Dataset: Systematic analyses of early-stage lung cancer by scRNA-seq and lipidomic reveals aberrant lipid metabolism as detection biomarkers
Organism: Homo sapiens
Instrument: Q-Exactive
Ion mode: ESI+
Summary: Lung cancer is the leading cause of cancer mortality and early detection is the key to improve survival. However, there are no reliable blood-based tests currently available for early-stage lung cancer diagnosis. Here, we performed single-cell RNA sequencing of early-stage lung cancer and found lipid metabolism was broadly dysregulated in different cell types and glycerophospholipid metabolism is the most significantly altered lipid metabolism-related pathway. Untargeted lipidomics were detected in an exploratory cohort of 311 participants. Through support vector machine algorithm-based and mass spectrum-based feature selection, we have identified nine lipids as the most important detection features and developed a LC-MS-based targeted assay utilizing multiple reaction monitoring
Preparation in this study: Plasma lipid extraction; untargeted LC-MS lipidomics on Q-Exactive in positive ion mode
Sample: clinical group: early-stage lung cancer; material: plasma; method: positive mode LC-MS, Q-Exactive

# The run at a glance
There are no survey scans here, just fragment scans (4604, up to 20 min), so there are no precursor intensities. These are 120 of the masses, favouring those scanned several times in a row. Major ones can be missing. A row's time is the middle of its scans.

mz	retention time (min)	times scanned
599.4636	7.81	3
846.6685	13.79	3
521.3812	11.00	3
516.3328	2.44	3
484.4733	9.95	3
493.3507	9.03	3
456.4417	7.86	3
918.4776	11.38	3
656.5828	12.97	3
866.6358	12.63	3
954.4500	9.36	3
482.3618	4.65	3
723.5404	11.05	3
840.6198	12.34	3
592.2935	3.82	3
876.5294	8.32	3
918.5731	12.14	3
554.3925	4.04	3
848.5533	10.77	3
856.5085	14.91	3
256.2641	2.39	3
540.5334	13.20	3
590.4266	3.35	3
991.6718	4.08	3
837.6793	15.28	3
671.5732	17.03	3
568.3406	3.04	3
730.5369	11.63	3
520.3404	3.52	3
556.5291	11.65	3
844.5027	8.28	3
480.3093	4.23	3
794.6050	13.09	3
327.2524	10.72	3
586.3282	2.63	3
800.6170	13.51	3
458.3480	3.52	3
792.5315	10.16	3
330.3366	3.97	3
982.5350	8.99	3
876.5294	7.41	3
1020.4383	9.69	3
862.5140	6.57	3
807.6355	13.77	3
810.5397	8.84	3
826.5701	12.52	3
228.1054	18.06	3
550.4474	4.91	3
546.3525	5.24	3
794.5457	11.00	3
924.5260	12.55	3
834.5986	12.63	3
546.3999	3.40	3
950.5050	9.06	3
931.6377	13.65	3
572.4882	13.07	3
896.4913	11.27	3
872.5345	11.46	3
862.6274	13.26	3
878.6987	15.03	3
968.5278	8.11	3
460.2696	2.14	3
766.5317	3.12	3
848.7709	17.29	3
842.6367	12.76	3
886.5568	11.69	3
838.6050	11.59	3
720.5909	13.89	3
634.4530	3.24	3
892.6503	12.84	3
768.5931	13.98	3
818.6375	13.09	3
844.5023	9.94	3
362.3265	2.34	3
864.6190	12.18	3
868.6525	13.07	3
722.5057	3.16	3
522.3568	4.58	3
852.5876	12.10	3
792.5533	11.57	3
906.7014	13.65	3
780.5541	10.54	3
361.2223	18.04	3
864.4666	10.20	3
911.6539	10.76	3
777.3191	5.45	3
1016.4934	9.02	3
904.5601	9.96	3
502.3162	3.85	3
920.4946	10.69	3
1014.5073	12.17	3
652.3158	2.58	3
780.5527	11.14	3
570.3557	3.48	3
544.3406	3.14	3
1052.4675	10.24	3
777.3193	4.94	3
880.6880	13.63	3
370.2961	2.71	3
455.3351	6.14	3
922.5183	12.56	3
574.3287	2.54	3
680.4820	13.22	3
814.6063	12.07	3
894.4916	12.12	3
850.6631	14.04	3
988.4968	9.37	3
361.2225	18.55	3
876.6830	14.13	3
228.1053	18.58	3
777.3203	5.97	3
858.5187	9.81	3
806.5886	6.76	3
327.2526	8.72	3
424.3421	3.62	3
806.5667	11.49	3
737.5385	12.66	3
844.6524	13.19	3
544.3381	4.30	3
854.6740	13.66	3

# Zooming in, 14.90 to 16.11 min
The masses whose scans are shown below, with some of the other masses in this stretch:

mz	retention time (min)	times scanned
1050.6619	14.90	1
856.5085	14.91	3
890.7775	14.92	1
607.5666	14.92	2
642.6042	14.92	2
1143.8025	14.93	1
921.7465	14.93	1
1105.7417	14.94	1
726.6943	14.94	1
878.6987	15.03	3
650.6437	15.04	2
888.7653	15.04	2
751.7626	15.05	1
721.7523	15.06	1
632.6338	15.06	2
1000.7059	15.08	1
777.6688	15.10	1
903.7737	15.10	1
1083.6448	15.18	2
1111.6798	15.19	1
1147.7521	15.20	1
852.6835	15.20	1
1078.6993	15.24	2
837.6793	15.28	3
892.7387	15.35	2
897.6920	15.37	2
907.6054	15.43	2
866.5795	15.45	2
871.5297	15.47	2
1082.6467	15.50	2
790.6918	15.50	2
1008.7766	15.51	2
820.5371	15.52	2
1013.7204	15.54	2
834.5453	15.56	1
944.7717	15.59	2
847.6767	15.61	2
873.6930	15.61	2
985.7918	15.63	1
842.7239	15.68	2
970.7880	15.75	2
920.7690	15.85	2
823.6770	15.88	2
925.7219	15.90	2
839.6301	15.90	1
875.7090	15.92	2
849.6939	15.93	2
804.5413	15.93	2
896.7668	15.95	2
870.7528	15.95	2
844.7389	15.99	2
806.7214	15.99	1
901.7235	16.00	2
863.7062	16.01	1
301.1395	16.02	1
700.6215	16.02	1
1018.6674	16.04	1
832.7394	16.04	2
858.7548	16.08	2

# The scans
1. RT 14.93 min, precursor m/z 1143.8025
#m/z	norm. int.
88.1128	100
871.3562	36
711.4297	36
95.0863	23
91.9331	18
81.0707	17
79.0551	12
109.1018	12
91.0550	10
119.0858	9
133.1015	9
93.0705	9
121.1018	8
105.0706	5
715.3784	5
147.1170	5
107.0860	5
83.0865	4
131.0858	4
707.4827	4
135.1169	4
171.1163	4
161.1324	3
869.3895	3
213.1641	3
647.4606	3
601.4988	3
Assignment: Fragments with one fitting formula: 133.1015 C10H13+, 121.1018 C9H13+, 119.0858 C9H11+, 109.1018 C8H13+, 105.0706 C8H9+, 95.0863 C7H11+, 93.0705 C7H9+, 91.0550 C7H7+, 88.1128 C5H14N+, 81.0707 C6H9+, 79.0551 C6H7+. Formula: undetermined. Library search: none.

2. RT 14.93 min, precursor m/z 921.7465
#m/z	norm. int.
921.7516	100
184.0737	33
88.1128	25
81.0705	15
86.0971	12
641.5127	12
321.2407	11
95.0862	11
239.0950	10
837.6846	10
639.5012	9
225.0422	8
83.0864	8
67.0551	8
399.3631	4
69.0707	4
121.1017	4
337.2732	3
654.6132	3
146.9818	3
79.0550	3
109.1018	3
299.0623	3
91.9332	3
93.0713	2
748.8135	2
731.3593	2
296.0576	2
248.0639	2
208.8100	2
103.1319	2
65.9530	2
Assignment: Fragments with one fitting formula: 121.1017 C9H13+, 109.1018 C8H13+, 95.0862 C7H11+, 93.0713 C7H9+, 88.1128 C5H14N+, 86.0971 C5H12N+, 83.0864 C6H11+, 81.0705 C6H9+, 79.0550 C6H7+, 69.0707 C5H9+, 67.0551 C5H7+. Formula: undetermined. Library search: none.

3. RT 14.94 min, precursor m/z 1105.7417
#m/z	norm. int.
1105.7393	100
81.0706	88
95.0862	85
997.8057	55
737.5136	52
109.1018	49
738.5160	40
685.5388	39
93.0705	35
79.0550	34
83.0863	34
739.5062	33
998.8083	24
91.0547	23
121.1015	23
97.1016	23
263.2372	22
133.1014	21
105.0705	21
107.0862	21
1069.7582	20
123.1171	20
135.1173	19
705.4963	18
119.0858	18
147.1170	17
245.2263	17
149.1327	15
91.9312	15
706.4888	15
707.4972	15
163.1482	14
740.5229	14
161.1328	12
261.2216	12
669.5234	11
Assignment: Fragments with one fitting formula: 135.1173 C10H15+, 133.1014 C10H13+, 123.1171 C9H15+, 121.1015 C9H13+, 119.0858 C9H11+, 109.1018 C8H13+, 107.0862 C8H11+, 105.0705 C8H9+, 97.1016 C7H13+, 95.0862 C7H11+, 93.0705 C7H9+, 91.0547 C7H7+, 83.0863 C6H11+, 81.0706 C6H9+, 79.0550 C6H7+. Often a marker: 91.0547 (benzyl or tropylium); isomers are possible. Formula: undetermined. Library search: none.

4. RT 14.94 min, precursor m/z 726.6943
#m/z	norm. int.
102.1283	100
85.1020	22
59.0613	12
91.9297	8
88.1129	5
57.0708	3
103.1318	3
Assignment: Fragments with one fitting formula: 102.1283 C6H16N+, 88.1129 C5H14N+, 85.1020 C6H13+, 59.0613 C2H7N2+. Ranked ion formulas (unconfirmed): C45H92NO5+, score 0.44; C52H88N+, score 0.31. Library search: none.

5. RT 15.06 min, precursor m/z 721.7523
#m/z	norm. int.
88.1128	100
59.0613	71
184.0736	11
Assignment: Ranked ion formulas (unconfirmed): C47H97N2O2+, score 0.82. Under C47H97N2O2+: assigned product ions: 88.1128 C5H14N+, 59.0613 C2H7N2+. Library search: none.

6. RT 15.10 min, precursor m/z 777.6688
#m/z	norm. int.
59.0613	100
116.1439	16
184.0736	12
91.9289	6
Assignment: Fragments with one fitting formula: 116.1439 C7H18N+, 59.0613 C2H7N2+. Formula: undetermined. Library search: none.

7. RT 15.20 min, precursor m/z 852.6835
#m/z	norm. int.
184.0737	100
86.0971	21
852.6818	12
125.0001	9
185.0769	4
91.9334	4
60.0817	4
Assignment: A weak lead: PC O-42:4, C50H94NO7P, [M+H]+. Confidence 0.68.
Fragment ions:
  86.0971 C5H12N+
  125.0001 C2H6O4P+
  184.0737 C5H15NO4P+
  852.6818 precursor

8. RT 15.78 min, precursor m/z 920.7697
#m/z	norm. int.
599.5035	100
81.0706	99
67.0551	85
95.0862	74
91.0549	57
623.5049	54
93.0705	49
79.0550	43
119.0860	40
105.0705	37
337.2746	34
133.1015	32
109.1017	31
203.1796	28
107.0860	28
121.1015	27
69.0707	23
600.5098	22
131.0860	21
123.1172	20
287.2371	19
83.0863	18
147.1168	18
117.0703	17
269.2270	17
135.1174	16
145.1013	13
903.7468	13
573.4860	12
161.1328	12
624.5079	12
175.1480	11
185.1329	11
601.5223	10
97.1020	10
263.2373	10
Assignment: Lipid: TG 56:8 (C59H98O6, [M+NH4]+).
Fragment ions:
  67.0551 C5H7+
  69.0707 C5H9+
  79.0550 C6H7+
  81.0706 C6H9+
  83.0863 C6H11+
  91.0549 C7H7+
  93.0705 C7H9+
  95.0862 C7H11+
  97.1020 C7H13+
  105.0705 C8H9+
  107.0860 C8H11+
  109.1017 C8H13+
  117.0703 C9H9+
  119.0860 C9H11+
  121.1015 C9H13+
  123.1172 C9H15+
  131.0860 C10H11+
  133.1015 C10H13+
  135.1174 C10H15+
  145.1013 C11H13+
  147.1168 C11H15+
  161.1328 C12H17+
  175.1480 C13H19+
  185.1329 C14H17+
  203.1796 C15H23+
  263.2373 C18H31O+
  269.2270 C20H29+
  287.2371 C20H31O+
  337.2746 C21H37O3+
  599.5035 C39H67O4+
  601.5223 C39H69O4+
  623.5049 C41H67O4+
  903.7468 C59H99O6+

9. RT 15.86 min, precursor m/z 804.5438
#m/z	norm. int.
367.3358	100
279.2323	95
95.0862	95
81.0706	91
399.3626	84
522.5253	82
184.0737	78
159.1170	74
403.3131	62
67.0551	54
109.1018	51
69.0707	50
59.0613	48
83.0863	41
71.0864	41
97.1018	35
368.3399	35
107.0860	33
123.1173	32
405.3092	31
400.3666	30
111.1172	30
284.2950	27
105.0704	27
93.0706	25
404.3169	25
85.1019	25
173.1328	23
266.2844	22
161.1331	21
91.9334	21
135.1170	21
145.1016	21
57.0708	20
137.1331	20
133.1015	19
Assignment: Fragments with one fitting formula: 161.1331 C12H17+, 145.1016 C11H13+, 137.1331 C10H17+, 133.1015 C10H13+, 123.1173 C9H15+, 111.1172 C8H15+, 109.1018 C8H13+, 107.0860 C8H11+, 105.0704 C8H9+, 97.1018 C7H13+, 95.0862 C7H11+, 93.0706 C7H9+, 85.1019 C6H13+, 83.0863 C6H11+, 81.0706 C6H9+, 71.0864 C5H11+, 69.0707 C5H9+, 67.0551 C5H7+, 59.0613 C2H7N2+, 57.0708 C4H9+. Formula: undetermined. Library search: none.

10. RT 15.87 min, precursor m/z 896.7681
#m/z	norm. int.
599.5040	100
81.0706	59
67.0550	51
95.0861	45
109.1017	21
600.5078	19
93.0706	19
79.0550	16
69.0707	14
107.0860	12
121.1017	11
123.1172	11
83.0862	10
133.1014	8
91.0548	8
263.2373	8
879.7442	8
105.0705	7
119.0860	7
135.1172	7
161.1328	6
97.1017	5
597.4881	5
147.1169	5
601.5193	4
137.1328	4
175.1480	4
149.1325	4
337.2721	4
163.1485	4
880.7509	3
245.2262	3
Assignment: Lipid: TG 54:6 (C57H98O6, [M+NH4]+). Sum composition; the individual chains are not resolved.
Fragment ions:
  67.0550 C5H7+
  69.0707 C5H9+
  79.0550 C6H7+
  81.0706 C6H9+
  83.0862 C6H11+
  91.0548 C7H7+
  93.0706 C7H9+
  95.0861 C7H11+
  97.1017 C7H13+
  105.0705 C8H9+
  107.0860 C8H11+
  109.1017 C8H13+
  119.0860 C9H11+
  121.1017 C9H13+
  123.1172 C9H15+
  133.1014 C10H13+
  135.1172 C10H15+
  137.1328 C10H17+
  147.1169 C11H15+
  161.1328 C12H17+
  175.1480 C13H19+
  263.2373 C18H31O+
  597.4881 C39H65O4+
  599.5040 C39H67O4+
  601.5193 C39H69O4+
  879.7442 C57H99O6+

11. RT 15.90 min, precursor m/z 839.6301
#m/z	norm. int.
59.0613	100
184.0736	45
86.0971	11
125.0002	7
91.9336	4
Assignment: Best ion formula, uncertain: C47H88N2O8P+. Confidence 0.61.
Fragment ions:
  59.0613 C2H7N2+
  86.0971 C5H12N+
  125.0002 C2H6O4P+
  184.0736 C5H15NO4P+

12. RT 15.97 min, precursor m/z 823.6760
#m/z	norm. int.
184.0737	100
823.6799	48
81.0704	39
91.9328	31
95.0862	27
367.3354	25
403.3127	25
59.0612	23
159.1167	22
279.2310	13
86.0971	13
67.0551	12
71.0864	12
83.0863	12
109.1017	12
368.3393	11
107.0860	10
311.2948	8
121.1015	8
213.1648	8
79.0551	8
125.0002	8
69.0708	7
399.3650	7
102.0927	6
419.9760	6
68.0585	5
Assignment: Fragments with one fitting formula: 121.1015 C9H13+, 109.1017 C8H13+, 107.0860 C8H11+, 102.0927 C5H12NO+, 95.0862 C7H11+, 86.0971 C5H12N+, 83.0863 C6H11+, 81.0704 C6H9+, 79.0551 C6H7+, 71.0864 C5H11+, 69.0708 C5H9+, 67.0551 C5H7+, 59.0612 C2H7N2+. Formula: undetermined. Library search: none.

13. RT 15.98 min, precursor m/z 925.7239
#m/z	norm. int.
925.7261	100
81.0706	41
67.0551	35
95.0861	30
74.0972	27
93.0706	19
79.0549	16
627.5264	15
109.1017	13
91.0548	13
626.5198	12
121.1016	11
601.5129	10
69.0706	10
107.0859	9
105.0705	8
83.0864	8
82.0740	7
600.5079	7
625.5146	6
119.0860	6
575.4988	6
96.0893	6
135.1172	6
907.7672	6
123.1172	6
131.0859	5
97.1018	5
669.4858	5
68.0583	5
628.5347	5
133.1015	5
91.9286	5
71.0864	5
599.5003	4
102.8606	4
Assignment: This mass peaks at the same time as that of scan 8, and the two masses fit one molecule, C59H98O6, as [M+NH4]+ there and [M+Na]+ here. That would make the ion C59H98NaO6+.
Fragment ions:
  67.0551 C5H7+
  69.0706 C5H9+
  71.0864 C5H11+
  79.0549 C6H7+
  81.0706 C6H9+
  83.0864 C6H11+
  91.0548 C7H7+
  93.0706 C7H9+
  95.0861 C7H11+
  97.1018 C7H13+
  105.0705 C8H9+
  107.0859 C8H11+
  109.1017 C8H13+
  119.0860 C9H11+
  121.1016 C9H13+
  123.1172 C9H15+
  131.0859 C10H11+
  133.1015 C10H13+
  135.1172 C10H15+
  599.5003 C37H68NaO4+
  669.4858 C43H66NaO4+
  925.7261 precursor

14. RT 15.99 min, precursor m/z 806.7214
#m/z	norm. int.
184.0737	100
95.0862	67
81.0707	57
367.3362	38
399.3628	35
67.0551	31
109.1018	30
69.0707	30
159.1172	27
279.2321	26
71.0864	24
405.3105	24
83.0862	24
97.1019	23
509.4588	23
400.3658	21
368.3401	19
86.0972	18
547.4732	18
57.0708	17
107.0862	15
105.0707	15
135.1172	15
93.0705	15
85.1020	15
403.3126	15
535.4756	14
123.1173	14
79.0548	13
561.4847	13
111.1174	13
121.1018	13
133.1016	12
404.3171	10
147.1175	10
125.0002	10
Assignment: Fragments with one fitting formula: 159.1172 C12H15+, 147.1175 C11H15+, 135.1172 C10H15+, 133.1016 C10H13+, 123.1173 C9H15+, 121.1018 C9H13+, 111.1174 C8H15+, 109.1018 C8H13+, 107.0862 C8H11+, 105.0707 C8H9+, 97.1019 C7H13+, 95.0862 C7H11+, 93.0705 C7H9+, 86.0972 C5H12N+, 85.1020 C6H13+, 83.0862 C6H11+, 81.0707 C6H9+, 79.0548 C6H7+, 71.0864 C5H11+, 69.0707 C5H9+, 67.0551 C5H7+, 57.0708 C4H9+. Formula: undetermined. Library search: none.

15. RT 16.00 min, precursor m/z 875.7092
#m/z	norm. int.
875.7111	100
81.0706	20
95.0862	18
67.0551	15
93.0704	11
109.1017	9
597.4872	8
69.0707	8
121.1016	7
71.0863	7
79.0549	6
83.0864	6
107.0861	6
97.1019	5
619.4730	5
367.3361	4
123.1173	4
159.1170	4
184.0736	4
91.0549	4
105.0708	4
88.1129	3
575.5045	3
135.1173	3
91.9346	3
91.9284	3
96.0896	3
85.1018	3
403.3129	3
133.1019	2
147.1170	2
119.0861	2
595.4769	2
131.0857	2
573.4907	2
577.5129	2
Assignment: Best ion formula, uncertain: C55H96NaO6+.
Fragment ions:
  67.0551 C5H7+
  69.0707 C5H9+
  71.0863 C5H11+
  79.0549 C6H7+
  81.0706 C6H9+
  83.0864 C6H11+
  85.1018 C6H13+
  91.0549 C7H7+
  93.0704 C7H9+
  95.0862 C7H11+
  97.1019 C7H13+
  105.0708 C8H9+
  107.0861 C8H11+
  109.1017 C8H13+
  119.0861 C9H11+
  121.1016 C9H13+
  123.1173 C9H15+
  131.0857 C10H11+
  133.1019 C10H13+
  135.1173 C10H15+
  147.1170 C11H15+
  159.1170 C12H15+
  619.4730 C39H64NaO4+
  875.7111 precursor

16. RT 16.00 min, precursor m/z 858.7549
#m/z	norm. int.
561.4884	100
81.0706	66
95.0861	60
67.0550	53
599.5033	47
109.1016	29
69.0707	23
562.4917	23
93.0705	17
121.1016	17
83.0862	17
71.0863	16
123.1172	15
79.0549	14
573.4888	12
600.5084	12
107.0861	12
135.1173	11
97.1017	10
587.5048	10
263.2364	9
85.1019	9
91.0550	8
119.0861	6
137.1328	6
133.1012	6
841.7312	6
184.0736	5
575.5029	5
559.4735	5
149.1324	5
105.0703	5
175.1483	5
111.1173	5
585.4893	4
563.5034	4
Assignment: Level 3: TG 51:4 | C54H96O6 | [M+NH4]+.
Fragment ions:
  67.0550 C5H7+
  69.0707 C5H9+
  71.0863 C5H11+
  79.0549 C6H7+
  81.0706 C6H9+
  83.0862 C6H11+
  85.1019 C6H13+
  91.0550 C7H7+
  93.0705 C7H9+
  95.0861 C7H11+
  97.1017 C7H13+
  105.0703 C8H9+
  107.0861 C8H11+
  109.1016 C8H13+
  111.1173 C8H15+
  119.0861 C9H11+
  121.1016 C9H13+
  123.1172 C9H15+
  133.1012 C10H13+
  135.1173 C10H15+
  137.1328 C10H17+
  149.1324 C11H17+
  175.1483 C13H19+
  263.2364 C18H31O+
  559.4735 C36H63O4+
  561.4884 C36H65O4+
  563.5034 C36H67O4+
  573.4888 C37H65O4+
  575.5029 C37H67O4+
  585.4893 C38H65O4+
  587.5048 C38H67O4+
  599.5033 C39H67O4+
  841.7312 C54H97O6+

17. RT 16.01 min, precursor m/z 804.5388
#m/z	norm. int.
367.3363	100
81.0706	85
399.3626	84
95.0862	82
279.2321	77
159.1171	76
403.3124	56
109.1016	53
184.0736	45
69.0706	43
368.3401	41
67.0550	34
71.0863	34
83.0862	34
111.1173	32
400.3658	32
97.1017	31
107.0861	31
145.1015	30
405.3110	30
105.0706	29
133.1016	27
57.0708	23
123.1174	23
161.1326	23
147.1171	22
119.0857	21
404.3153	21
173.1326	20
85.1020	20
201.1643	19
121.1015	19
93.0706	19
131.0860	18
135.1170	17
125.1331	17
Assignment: Fragments with one fitting formula: 147.1171 C11H15+, 145.1015 C11H13+, 133.1016 C10H13+, 131.0860 C10H11+, 125.1331 C9H17+, 123.1174 C9H15+, 121.1015 C9H13+, 119.0857 C9H11+, 111.1173 C8H15+, 109.1016 C8H13+, 107.0861 C8H11+, 105.0706 C8H9+, 97.1017 C7H13+, 95.0862 C7H11+, 93.0706 C7H9+, 85.1020 C6H13+, 83.0862 C6H11+, 81.0706 C6H9+, 71.0863 C5H11+, 69.0706 C5H9+, 67.0550 C5H7+, 57.0708 C4H9+. Formula: undetermined. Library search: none.

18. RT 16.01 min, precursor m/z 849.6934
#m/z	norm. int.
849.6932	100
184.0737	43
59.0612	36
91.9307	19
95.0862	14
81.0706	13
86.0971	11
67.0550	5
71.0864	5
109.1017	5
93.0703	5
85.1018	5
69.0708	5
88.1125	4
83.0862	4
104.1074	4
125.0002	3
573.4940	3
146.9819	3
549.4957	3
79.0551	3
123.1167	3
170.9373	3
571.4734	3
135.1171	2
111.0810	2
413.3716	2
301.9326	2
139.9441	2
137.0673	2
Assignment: Fragments with one fitting formula: 135.1171 C10H15+, 109.1017 C8H13+, 104.1074 C5H14NO+, 95.0862 C7H11+, 93.0703 C7H9+, 88.1125 C5H14N+, 86.0971 C5H12N+, 85.1018 C6H13+, 83.0862 C6H11+, 81.0706 C6H9+, 79.0551 C6H7+, 71.0864 C5H11+, 69.0708 C5H9+, 67.0550 C5H7+, 59.0612 C2H7N2+. Formula: undetermined. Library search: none.

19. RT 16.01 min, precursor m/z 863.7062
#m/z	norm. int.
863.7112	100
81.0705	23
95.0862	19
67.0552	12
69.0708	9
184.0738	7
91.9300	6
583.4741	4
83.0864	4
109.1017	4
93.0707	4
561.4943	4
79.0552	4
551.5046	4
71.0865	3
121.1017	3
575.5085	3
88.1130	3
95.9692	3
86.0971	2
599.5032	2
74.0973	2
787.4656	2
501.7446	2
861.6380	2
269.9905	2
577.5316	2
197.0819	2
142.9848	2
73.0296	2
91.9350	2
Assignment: Elutes with scan 16, and together they fit one molecule, C54H96O6, as [M+NH4]+ there and [M+Na]+ here. Going by this scan only: Fragments with one fitting formula: 121.1017 C9H13+, 109.1017 C8H13+, 95.0862 C7H11+, 93.0707 C7H9+, 88.1130 C5H14N+, 86.0971 C5H12N+, 83.0864 C6H11+, 81.0705 C6H9+, 79.0552 C6H7+, 74.0973 C4H12N+, 73.0296 C3H5O2+, 71.0865 C5H11+, 69.0708 C5H9+, 67.0552 C5H7+. Formula: undetermined. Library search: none.

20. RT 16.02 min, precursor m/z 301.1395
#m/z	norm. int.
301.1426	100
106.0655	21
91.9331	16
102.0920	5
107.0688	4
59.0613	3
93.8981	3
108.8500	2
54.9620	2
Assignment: Best ion formula, uncertain: C16H22NaO4+. This scan alone may not settle the call.

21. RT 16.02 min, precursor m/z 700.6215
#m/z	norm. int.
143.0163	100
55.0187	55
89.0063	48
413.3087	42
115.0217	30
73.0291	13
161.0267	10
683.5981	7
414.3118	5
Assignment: Best ion formula, uncertain: C42H86NO4S+. Confidence 0.58.
Fragment ions:
  55.0187 C3H3O+
  73.0291 C3H5O2+
  89.0063 C3H5OS+
  115.0217 C5H7OS+
  143.0163 C6H7O2S+
Possible structures for C42H82O4S [M+NH4]+ (probability):
  CC(C)CCCCCCCCCCCCCCCOC(=O)CCSCCC(=O)OCCCCCCCCCCCCCCCC(C)C (0.20)
  octadecyl 3-(3-octadecoxy-3-oxopropyl)sulfanylpropanoate, CCCCCCCCCCCCCCCCCCOC(=O)CCSCCC(=O)OCCCCCCCCCCCCCCCCCC (0.11)
  CCCCCCCCC(CCCCCCCC)COC(=O)CCSCCC(=O)OCC(CCCCCCCC)CCCCCCCC (0.07)
  not listed (0.62)

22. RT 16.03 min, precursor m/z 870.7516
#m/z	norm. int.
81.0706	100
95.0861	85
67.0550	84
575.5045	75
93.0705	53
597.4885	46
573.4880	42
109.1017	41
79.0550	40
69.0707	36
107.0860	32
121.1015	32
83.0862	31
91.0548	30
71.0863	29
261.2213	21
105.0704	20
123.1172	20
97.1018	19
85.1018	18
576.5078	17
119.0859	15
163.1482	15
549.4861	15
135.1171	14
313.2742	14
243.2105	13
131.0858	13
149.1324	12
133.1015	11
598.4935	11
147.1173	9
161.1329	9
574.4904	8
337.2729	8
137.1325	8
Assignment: Lipid: TG 52:5 (C55H96O6, [M+NH4]+).
Fragment ions:
  67.0550 C5H7+
  69.0707 C5H9+
  71.0863 C5H11+
  79.0550 C6H7+
  81.0706 C6H9+
  83.0862 C6H11+
  85.1018 C6H13+
  91.0548 C7H7+
  93.0705 C7H9+
  95.0861 C7H11+
  97.1018 C7H13+
  105.0704 C8H9+
  107.0860 C8H11+
  109.1017 C8H13+
  119.0859 C9H11+
  121.1015 C9H13+
  123.1172 C9H15+
  131.0858 C10H11+
  133.1015 C10H13+
  135.1171 C10H15+
  137.1325 C10H17+
  147.1173 C11H15+
  149.1324 C11H17+
  161.1329 C12H17+
  163.1482 C12H19+
  243.2105 C18H27+
  261.2213 C18H29O+
  313.2742 C19H37O3+
  337.2729 C21H37O3+
  573.4880 C37H65O4+
  575.5045 C37H67O4+
  597.4885 C39H65O4+

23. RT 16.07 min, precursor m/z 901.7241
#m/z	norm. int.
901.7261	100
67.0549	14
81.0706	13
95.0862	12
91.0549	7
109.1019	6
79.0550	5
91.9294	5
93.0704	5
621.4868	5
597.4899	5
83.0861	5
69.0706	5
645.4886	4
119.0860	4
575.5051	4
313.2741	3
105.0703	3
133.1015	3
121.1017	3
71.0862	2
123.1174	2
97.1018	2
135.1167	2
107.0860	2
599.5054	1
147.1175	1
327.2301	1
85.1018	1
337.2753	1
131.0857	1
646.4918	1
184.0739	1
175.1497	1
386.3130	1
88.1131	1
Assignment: This mass peaks at the same time as that of scan 10, and the two masses fit one molecule, C57H98O6, as [M+NH4]+ there and [M+Na]+ here. The ion is then C57H98NaO6+.
Fragment ions:
  67.0549 C5H7+
  69.0706 C5H9+
  71.0862 C5H11+
  79.0550 C6H7+
  81.0706 C6H9+
  83.0861 C6H11+
  85.1018 C6H13+
  91.0549 C7H7+
  93.0704 C7H9+
  95.0862 C7H11+
  97.1018 C7H13+
  105.0703 C8H9+
  107.0860 C8H11+
  109.1019 C8H13+
  119.0860 C9H11+
  121.1017 C9H13+
  123.1174 C9H15+
  131.0857 C10H11+
  133.1015 C10H13+
  135.1167 C10H15+
  147.1175 C11H15+
  175.1497 C13H19+
  313.2741 C19H37O3+
  327.2301 C20H32NaO2+
  645.4886 C41H66NaO4+
  901.7261 precursor

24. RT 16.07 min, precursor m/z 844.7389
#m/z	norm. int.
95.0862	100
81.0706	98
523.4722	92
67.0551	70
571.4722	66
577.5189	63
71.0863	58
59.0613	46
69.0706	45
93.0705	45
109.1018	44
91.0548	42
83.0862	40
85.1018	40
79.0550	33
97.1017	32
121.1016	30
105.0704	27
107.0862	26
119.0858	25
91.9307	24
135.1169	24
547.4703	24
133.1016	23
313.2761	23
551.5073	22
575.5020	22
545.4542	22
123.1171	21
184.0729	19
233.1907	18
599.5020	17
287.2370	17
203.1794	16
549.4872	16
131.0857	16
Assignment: [M+NH4]+ of TG 50:4, C53H94O6 (rule-based lipid annotation). Only the total of carbons and double bonds is known.
Fragment ions:
  67.0551 C5H7+
  69.0706 C5H9+
  71.0863 C5H11+
  79.0550 C6H7+
  81.0706 C6H9+
  83.0862 C6H11+
  85.1018 C6H13+
  91.0548 C7H7+
  93.0705 C7H9+
  95.0862 C7H11+
  97.1017 C7H13+
  105.0704 C8H9+
  107.0862 C8H11+
  109.1018 C8H13+
  119.0858 C9H11+
  121.1016 C9H13+
  123.1171 C9H15+
  131.0857 C10H11+
  133.1016 C10H13+
  135.1169 C10H15+
  203.1794 C15H23+
  233.1907 C16H25O+
  287.2370 C20H31O+
  313.2761 C19H37O3+
  523.4722 C33H63O4+
  549.4872 C35H65O4+
  551.5073 C35H67O4+
  571.4722 C37H63O4+
  575.5020 C37H67O4+
  577.5189 C37H69O4+
  599.5020 C39H67O4+

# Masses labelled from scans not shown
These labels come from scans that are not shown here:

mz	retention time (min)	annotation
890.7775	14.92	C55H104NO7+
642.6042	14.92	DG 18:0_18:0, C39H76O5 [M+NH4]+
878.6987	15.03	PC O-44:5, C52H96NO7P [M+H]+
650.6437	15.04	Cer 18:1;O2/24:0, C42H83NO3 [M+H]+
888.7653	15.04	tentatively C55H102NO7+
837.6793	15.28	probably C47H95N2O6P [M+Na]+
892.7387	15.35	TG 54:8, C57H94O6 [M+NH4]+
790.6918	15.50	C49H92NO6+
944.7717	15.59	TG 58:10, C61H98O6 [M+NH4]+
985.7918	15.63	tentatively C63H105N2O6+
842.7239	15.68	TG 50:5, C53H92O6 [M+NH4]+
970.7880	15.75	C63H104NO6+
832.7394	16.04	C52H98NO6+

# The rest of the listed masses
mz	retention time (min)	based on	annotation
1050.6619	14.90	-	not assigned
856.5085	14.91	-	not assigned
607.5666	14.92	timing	probably [M+H-H2O]+ of the molecule that gives 642.6042 (DG 18:0_18:0)
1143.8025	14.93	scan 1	not assigned
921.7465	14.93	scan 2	not assigned
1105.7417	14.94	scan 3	not assigned
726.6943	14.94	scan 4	not assigned
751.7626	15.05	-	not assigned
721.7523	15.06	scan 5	not assigned
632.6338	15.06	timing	probably [M+H-H2O]+ of the molecule that gives 650.6437 (Cer 18:1;O2/24:0)
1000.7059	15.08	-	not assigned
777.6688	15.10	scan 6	not assigned
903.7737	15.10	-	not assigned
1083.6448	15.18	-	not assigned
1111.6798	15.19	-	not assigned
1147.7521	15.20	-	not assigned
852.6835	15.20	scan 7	tentatively PC O-42:4, C50H94NO7P [M+H]+
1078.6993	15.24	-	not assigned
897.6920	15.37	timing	probably [M+Na]+ of the molecule that gives 892.7387 (TG 54:8)
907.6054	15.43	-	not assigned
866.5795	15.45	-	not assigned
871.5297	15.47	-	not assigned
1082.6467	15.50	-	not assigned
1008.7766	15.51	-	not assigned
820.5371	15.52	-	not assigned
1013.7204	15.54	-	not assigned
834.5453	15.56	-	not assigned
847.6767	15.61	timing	probably [M+Na]+ of the molecule that gives 842.7239 (TG 50:5)
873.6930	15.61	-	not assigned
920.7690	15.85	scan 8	TG 56:8, C59H98O6 [M+NH4]+
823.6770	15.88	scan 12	not assigned
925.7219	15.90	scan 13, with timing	probably [M+Na]+ of the molecule that gives 920.7690 (TG 56:8)
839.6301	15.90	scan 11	tentatively C47H88N2O8P+
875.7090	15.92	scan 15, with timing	probably [M+Na]+ of the molecule that gives 870.7528 (TG 52:5)
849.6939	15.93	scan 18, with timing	probably [M+Na]+ of the molecule that gives 844.7389 (TG 50:4)
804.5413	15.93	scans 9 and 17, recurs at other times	not assigned (perhaps background, or a peak's tail)
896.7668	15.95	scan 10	TG 54:6, C57H98O6 [M+NH4]+
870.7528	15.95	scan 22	TG 52:5, C55H96O6 [M+NH4]+
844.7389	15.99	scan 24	TG 50:4, C53H94O6 [M+NH4]+
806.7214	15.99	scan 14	not assigned
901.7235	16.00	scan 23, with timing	probably [M+Na]+ of the molecule that gives 896.7668 (TG 54:6)
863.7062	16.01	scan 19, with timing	probably [M+Na]+ of the molecule that gives 858.7548 (TG 51:4)
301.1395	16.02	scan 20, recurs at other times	tentatively C16H22NaO4+ (perhaps background, or a peak's tail)
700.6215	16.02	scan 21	tentatively C42H86NO4S+
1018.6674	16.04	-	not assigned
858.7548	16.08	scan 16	TG 51:4, C54H96O6 [M+NH4]+

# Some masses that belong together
- At 14.92 min, 2 masses probably come from one molecule, DG 18:0_18:0 (C39H76O5): 642.6042 [M+NH4]+ and 607.5666 [M+H-H2O]+.
- At 15.04 min, 2 masses probably come from one molecule, Cer 18:1;O2/24:0 (C42H83NO3): 650.6437 [M+H]+ and 632.6338 [M+H-H2O]+.
- At 15.35 min, 2 masses probably come from one molecule, TG 54:8 (C57H94O6): 892.7387 [M+NH4]+ and 897.6920 [M+Na]+.
- At 15.68 min, 2 masses probably come from one molecule, TG 50:5 (C53H92O6): 842.7239 [M+NH4]+ and 847.6767 [M+Na]+.
- At 15.85 min, 2 masses probably come from one molecule, TG 56:8 (C59H98O6): 920.7690 [M+NH4]+ and 925.7219 [M+Na]+.
- At 15.95 min, 2 masses probably come from one molecule, TG 54:6 (C57H98O6): 896.7668 [M+NH4]+ and 901.7235 [M+Na]+.
- At 15.95 min, 2 masses probably come from one molecule, TG 52:5 (C55H96O6): 870.7528 [M+NH4]+ and 875.7090 [M+Na]+.
- At 15.99 min, 2 masses probably come from one molecule, TG 50:4 (C53H94O6): 844.7389 [M+NH4]+ and 849.6939 [M+Na]+.
- At 16.08 min, 2 masses probably come from one molecule, TG 51:4 (C54H96O6): 858.7548 [M+NH4]+ and 863.7062 [M+Na]+.